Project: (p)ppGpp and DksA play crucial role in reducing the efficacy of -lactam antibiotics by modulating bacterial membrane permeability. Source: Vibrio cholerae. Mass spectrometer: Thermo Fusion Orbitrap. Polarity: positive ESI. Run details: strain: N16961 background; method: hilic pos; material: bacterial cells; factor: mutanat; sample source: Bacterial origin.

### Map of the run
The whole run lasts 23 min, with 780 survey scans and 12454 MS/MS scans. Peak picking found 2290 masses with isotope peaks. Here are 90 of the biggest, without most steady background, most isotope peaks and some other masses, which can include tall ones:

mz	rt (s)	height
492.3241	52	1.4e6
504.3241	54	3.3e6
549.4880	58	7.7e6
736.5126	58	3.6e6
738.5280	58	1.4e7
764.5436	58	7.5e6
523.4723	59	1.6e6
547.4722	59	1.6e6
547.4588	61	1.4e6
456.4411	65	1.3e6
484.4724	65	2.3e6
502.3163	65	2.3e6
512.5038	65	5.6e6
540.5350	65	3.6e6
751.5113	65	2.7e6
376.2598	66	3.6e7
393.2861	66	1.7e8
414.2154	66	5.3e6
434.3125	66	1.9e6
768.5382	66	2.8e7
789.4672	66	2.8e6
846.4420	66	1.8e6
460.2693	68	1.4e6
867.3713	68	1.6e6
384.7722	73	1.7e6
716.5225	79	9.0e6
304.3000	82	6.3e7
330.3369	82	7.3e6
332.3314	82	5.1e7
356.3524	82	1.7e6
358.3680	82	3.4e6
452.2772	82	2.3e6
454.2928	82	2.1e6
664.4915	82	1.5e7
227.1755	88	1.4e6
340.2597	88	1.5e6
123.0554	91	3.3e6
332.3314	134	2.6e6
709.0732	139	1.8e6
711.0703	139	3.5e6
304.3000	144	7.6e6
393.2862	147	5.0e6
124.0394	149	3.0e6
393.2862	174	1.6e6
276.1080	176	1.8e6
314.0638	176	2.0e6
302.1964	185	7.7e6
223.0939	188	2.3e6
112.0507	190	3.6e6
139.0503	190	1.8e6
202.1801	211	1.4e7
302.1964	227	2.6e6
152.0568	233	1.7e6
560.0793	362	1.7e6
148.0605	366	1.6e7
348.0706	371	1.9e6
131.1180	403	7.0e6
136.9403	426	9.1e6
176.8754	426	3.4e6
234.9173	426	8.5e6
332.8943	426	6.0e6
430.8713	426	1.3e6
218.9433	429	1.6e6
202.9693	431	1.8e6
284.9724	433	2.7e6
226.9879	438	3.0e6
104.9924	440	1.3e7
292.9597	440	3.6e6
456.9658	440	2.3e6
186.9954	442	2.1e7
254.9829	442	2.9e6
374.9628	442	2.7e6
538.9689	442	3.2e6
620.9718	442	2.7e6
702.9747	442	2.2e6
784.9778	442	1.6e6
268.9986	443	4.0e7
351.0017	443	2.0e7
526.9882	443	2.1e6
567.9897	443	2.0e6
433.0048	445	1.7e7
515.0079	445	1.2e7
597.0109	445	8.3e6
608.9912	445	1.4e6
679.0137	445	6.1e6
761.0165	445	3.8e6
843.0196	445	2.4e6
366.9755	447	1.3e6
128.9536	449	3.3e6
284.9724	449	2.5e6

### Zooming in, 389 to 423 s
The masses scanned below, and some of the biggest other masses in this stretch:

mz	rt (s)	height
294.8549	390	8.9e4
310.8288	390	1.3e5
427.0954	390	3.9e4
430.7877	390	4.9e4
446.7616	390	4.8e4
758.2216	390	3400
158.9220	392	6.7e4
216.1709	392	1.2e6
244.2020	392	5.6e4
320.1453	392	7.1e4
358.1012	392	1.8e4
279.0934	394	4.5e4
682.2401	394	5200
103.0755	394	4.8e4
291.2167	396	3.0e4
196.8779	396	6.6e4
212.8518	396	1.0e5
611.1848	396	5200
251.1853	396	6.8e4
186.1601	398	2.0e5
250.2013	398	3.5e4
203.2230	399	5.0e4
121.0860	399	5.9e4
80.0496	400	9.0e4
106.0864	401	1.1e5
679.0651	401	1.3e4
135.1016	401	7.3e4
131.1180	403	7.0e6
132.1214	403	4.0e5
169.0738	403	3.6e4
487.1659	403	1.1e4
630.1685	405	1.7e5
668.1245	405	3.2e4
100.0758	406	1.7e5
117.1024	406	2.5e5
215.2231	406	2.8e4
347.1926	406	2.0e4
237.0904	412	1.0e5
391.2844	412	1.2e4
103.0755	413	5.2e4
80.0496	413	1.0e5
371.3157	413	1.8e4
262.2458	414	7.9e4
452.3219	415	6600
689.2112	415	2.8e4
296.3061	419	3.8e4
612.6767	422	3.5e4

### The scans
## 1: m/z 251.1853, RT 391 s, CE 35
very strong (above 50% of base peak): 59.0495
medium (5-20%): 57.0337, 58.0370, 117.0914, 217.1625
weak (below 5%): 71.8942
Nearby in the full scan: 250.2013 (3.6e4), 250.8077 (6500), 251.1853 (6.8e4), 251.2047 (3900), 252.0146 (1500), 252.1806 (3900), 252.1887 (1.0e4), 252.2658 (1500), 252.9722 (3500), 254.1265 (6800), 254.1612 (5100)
Tentatively Tetrapropylene glycol, CC(O)COC(C)COC(C)COC(C)CO or a related isomer (C12H26O5, [M+H]+). Likely class: Organooxygen compounds.
Annotated peaks:
  117.0914: C6H13O2+
  59.0495: C3H7O+
  57.0337: C3H5O+
Structure candidates for C12H26O5 [M+H]+, most likely first:
  Tetrapropylene glycol, CC(O)COC(C)COC(C)COC(C)CO 38%
  CC(O)COCC(C)OC(C)COCC(C)O 7%
  1-[2-[2-(2-hydroxypropoxy)propoxy]propoxy]propan-2-ol, CC(O)COCC(C)OCC(C)OCC(C)O 6%
  3-[3-[3-(3-hydroxypropoxy)propoxy]propoxy]propan-1-ol, OCCCOCCCOCCCOCCCO 4%
  not listed 45%

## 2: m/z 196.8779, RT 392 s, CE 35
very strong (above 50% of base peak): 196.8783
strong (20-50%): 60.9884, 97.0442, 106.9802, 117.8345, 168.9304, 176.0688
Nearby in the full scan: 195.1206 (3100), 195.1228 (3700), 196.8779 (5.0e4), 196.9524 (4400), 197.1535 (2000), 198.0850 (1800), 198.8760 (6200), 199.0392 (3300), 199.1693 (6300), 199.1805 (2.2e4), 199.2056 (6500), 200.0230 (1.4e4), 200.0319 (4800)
Likely inorganic or metal-containing ion. A better scan would help confirm this.

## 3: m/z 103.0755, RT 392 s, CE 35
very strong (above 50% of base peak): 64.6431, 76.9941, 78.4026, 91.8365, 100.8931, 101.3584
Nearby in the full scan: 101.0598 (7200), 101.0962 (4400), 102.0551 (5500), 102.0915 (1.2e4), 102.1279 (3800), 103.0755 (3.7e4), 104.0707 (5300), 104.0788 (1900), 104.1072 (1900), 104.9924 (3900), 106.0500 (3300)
The ion is C5H11O2+. A better scan would help confirm this. Some main peaks are unassigned, so the spectrum may be mixed.

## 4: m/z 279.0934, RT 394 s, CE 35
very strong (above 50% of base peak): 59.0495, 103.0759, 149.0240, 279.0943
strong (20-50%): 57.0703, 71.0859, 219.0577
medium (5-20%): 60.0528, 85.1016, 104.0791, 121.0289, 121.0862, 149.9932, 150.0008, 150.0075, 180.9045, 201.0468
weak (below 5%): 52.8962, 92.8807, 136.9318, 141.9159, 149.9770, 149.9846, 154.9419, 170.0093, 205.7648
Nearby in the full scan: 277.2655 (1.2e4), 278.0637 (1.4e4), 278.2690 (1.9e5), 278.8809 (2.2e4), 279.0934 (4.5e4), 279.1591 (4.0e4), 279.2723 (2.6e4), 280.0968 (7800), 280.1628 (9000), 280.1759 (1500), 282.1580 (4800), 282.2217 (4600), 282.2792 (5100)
Tentative composition C18H16OP+. The spectrum may be mixed.

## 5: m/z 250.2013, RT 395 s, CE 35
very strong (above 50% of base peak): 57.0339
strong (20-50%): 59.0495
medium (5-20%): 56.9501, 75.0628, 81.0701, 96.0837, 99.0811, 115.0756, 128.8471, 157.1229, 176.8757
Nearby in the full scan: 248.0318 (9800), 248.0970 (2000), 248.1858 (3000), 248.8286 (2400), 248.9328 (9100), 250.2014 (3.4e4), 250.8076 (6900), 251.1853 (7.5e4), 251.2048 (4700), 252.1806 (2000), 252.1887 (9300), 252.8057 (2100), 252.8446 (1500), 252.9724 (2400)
Tentative composition C12H28NO4+.
Annotated peaks:
  157.1229: C9H17O2+
  115.0756: C6H11O2+
  99.0811: C6H11O+
  81.0701: C6H9+
  59.0495: C3H7O+
  57.0339: C3H5O+
Structure candidates for C12H24O4 [M+NH4]+, most likely first:
  C=CCOCC(C)OCC(C)OCC(C)O 31%
  2-[2-(2-prop-2-enoxypropoxy)propoxy]propan-1-ol, C=CCOC(C)COC(C)COC(C)CO 5%
  not listed 64%

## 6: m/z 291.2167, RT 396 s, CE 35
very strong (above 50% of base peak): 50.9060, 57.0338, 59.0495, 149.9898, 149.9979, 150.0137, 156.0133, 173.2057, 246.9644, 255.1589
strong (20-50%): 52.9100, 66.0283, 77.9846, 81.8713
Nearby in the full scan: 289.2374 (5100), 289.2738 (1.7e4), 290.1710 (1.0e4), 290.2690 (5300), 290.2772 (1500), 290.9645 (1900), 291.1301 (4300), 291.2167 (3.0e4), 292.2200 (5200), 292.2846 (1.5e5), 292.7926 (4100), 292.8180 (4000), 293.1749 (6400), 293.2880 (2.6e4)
The ion is C15H31O5+. A better scan would help confirm this. Some main peaks are unassigned, so the spectrum may be mixed.

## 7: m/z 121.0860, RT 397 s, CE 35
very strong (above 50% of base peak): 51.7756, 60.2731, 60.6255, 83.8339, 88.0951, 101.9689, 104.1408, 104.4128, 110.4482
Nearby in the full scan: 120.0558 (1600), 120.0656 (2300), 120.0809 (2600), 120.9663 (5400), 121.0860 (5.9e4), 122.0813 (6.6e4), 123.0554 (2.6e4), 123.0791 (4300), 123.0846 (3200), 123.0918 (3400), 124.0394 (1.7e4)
Tentative composition C5H13O3+. Some main peaks are unassigned, so the spectrum may be mixed.

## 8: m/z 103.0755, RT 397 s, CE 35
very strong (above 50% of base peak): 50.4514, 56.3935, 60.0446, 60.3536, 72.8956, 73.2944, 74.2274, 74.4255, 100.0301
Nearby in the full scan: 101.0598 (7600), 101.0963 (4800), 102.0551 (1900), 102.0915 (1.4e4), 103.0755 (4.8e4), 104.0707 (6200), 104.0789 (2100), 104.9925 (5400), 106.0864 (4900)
Likely formula C5H10O2 ([M+H]+, ion C5H11O2+). Some main peaks are unassigned, so the spectrum may be mixed.

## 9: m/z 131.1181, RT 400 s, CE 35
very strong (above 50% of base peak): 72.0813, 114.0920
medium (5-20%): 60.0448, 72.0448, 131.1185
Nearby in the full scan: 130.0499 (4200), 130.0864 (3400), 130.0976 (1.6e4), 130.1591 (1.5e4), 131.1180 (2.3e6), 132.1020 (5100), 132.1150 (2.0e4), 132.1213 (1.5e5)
Likely N-acetylputrescine, CC(=O)NCCCCN (C6H14N2O, [M+H]+).
Annotated peaks:
  131.1185: C6H15N2O+ precursor
  114.0920: C6H12NO+ (NH3 lost)
  72.0813: C4H10N+ from *CCCCN
  72.0448: C3H6NO+ (C3H9N lost)
  60.0448: C2H6NO+ (C4H9N lost)
Structure candidates for C6H14N2O [M+H]+, most likely first:
  N-acetylputrescine, CC(=O)NCCCCN 83%
  not listed 17%

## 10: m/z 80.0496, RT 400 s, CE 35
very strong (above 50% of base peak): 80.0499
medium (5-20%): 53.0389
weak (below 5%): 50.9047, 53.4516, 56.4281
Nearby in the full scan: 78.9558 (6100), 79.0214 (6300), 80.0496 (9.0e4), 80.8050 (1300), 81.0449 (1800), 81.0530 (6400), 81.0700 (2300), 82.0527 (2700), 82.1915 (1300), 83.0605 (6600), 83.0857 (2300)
The ion is C5H6N+. A better scan would help confirm this.
Annotated peaks:
  80.0499: C5H6N+ precursor
  53.0389: C4H5+ (HCN lost)

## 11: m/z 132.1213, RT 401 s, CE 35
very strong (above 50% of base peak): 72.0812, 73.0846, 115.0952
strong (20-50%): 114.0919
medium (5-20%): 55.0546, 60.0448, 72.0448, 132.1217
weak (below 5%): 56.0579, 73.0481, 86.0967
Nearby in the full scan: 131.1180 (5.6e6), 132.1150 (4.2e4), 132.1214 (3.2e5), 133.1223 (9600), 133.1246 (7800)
[M+H]+ of C6H14N2O: N-acetylputrescine, CC(=O)NCCCCN. Likely class: Carboximidic acids and derivatives. The selected precursor is its M+1 isotope peak.

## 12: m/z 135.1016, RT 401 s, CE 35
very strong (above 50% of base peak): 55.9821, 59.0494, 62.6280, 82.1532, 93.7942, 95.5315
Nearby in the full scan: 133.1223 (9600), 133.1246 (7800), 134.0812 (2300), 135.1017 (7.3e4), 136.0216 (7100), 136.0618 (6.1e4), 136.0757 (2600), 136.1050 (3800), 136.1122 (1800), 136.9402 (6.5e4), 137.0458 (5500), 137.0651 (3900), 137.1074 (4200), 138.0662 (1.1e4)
The ion is C6H15O3+. A better scan would help confirm this. Some main peaks are unassigned, so the spectrum may be mixed.

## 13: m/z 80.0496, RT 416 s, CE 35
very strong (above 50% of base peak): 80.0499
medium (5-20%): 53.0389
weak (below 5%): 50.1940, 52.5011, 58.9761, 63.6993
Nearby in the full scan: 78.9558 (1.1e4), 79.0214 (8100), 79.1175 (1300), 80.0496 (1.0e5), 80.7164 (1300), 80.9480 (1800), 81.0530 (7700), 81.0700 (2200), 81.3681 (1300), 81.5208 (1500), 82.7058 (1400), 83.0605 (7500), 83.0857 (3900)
The ion is C5H6N+. A better scan would help confirm this.
Annotated peaks:
  80.0499: C5H6N+ precursor
  53.0389: C4H5+ (HCN lost)

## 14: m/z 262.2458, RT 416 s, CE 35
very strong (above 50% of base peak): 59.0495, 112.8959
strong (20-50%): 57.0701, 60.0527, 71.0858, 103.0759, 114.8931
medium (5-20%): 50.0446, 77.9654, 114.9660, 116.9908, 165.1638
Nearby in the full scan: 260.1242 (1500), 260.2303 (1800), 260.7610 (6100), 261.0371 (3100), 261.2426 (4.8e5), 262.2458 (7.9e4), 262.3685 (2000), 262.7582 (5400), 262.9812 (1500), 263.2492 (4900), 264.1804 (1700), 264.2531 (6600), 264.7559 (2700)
Tentatively 1-[2-(2-methoxyethoxy)ethoxy]decane, CCCCCCCCCCOCCOCCOC or a related isomer (C15H32O3, [M+H]+). Likely class: Organooxygen compounds. The selected precursor is its M+1 isotope peak.

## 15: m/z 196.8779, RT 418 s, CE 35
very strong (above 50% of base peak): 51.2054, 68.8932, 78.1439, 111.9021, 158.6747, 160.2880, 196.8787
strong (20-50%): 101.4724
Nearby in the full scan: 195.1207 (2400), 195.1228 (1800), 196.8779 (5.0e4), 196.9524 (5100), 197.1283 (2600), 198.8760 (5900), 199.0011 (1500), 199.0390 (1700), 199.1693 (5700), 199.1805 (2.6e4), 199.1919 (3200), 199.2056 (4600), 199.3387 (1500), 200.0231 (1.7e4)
Likely inorganic or metal-containing ion. A better scan would help confirm this.

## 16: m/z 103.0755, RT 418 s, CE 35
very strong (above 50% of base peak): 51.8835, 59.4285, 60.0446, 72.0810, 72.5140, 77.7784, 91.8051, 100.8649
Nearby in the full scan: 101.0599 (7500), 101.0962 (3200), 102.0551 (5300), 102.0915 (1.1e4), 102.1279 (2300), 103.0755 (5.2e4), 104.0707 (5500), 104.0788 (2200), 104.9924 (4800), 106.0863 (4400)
Likely formula C5H10O2 ([M+H]+, ion C5H11O2+). Some main peaks are unassigned, so the spectrum may be mixed.

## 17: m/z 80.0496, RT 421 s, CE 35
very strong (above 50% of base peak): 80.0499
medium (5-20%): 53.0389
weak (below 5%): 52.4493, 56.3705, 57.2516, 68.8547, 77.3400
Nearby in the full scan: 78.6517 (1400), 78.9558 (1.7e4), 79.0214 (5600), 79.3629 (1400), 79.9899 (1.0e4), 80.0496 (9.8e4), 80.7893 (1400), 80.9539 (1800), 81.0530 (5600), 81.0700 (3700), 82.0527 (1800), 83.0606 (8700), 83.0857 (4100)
The ion is C5H6N+. A better scan would help confirm this.

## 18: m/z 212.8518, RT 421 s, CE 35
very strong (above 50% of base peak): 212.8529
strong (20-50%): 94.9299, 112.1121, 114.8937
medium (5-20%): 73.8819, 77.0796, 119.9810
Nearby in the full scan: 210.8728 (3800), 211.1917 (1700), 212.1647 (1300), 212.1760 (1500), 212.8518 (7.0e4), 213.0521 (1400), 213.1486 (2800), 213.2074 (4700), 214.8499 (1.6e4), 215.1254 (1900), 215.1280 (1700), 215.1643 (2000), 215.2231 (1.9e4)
Likely inorganic or metal-containing ion.

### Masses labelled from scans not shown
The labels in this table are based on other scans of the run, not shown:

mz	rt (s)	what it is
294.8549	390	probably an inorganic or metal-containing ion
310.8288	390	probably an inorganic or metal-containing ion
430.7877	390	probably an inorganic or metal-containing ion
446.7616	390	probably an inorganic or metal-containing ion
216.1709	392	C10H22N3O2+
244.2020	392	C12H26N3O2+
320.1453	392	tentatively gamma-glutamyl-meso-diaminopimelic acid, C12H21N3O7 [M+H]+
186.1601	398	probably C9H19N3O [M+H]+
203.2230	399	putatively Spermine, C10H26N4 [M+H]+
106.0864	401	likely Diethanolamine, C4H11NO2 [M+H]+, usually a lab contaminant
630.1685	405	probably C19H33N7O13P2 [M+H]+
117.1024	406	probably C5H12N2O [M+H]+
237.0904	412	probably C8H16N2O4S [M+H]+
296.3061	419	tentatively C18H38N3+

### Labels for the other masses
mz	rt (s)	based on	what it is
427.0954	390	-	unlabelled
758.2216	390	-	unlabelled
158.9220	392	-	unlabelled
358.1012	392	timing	probably [M+K]+ of the molecule that gives 320.1453 (tentatively gamma-glutamyl-meso-diaminopimelic acid)
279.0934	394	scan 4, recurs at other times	tentatively C18H16OP+ (the spectrum may be mixed) (perhaps background, or a peak's tail)
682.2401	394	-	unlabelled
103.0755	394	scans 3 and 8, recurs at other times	probably C5H10O2 [M+H]+ (the spectrum may be mixed) (perhaps background, or a peak's tail)
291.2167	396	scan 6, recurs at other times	probably C15H31O5+ (the spectrum may be mixed) (perhaps background, or a peak's tail)
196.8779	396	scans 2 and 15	probably an inorganic or metal-containing ion
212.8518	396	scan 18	probably an inorganic or metal-containing ion
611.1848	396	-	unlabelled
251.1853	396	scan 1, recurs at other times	tentatively Tetrapropylene glycol or an isomer, C12H26O5 [M+H]+, usually a lab contaminant (perhaps background, or a peak's tail)
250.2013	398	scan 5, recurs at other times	tentatively C12H28NO4+ (perhaps background, or a peak's tail)
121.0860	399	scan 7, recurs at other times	tentatively C5H13O3+ (the spectrum may be mixed) (perhaps background, or a peak's tail)
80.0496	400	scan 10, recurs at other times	probably C5H6N+ (perhaps background, or a peak's tail)
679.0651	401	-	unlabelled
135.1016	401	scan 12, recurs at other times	probably C6H15O3+ (the spectrum may be mixed) (perhaps background, or a peak's tail)
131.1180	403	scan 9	likely N-acetylputrescine, C6H14N2O [M+H]+
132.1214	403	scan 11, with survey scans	probably an isotope peak of 131.1180
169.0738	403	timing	probably [M+K]+ of the molecule that gives 131.1180 (likely N-acetylputrescine)
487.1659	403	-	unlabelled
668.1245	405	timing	probably [M+K]+ of the molecule that gives 630.1685 (C19H33N7O13P2)
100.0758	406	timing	probably [M+H-NH3]+ of the molecule that gives 117.1024 (C5H12N2O)
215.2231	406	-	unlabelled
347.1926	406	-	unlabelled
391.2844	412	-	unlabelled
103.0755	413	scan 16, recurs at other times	probably C5H10O2 [M+H]+ (the spectrum may be mixed) (perhaps background, or a peak's tail)
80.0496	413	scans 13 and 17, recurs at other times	probably C5H6N+ (perhaps background, or a peak's tail)
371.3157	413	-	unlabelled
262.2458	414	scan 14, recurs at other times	perhaps an isotope peak of C15H33O3+ (perhaps background, or a peak's tail)
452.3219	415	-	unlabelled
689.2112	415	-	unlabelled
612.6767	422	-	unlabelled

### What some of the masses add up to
- At 392 s, 2 masses probably come from one molecule, tentatively gamma-glutamyl-meso-diaminopimelic acid (C12H21N3O7): 320.1453 [M+H]+ and 358.1012 [M+K]+.
- At 403 s, 2 masses probably come from one molecule, likely N-acetylputrescine (C6H14N2O): 131.1180 [M+H]+ and 169.0738 [M+K]+.
- At 405 s, 2 masses probably come from one molecule, C19H33N7O13P2: 630.1685 [M+H]+ and 668.1245 [M+K]+.
- At 406 s, 2 masses probably come from one molecule, C5H12N2O: 117.1024 [M+H]+ and 100.0758 [M+H-NH3]+.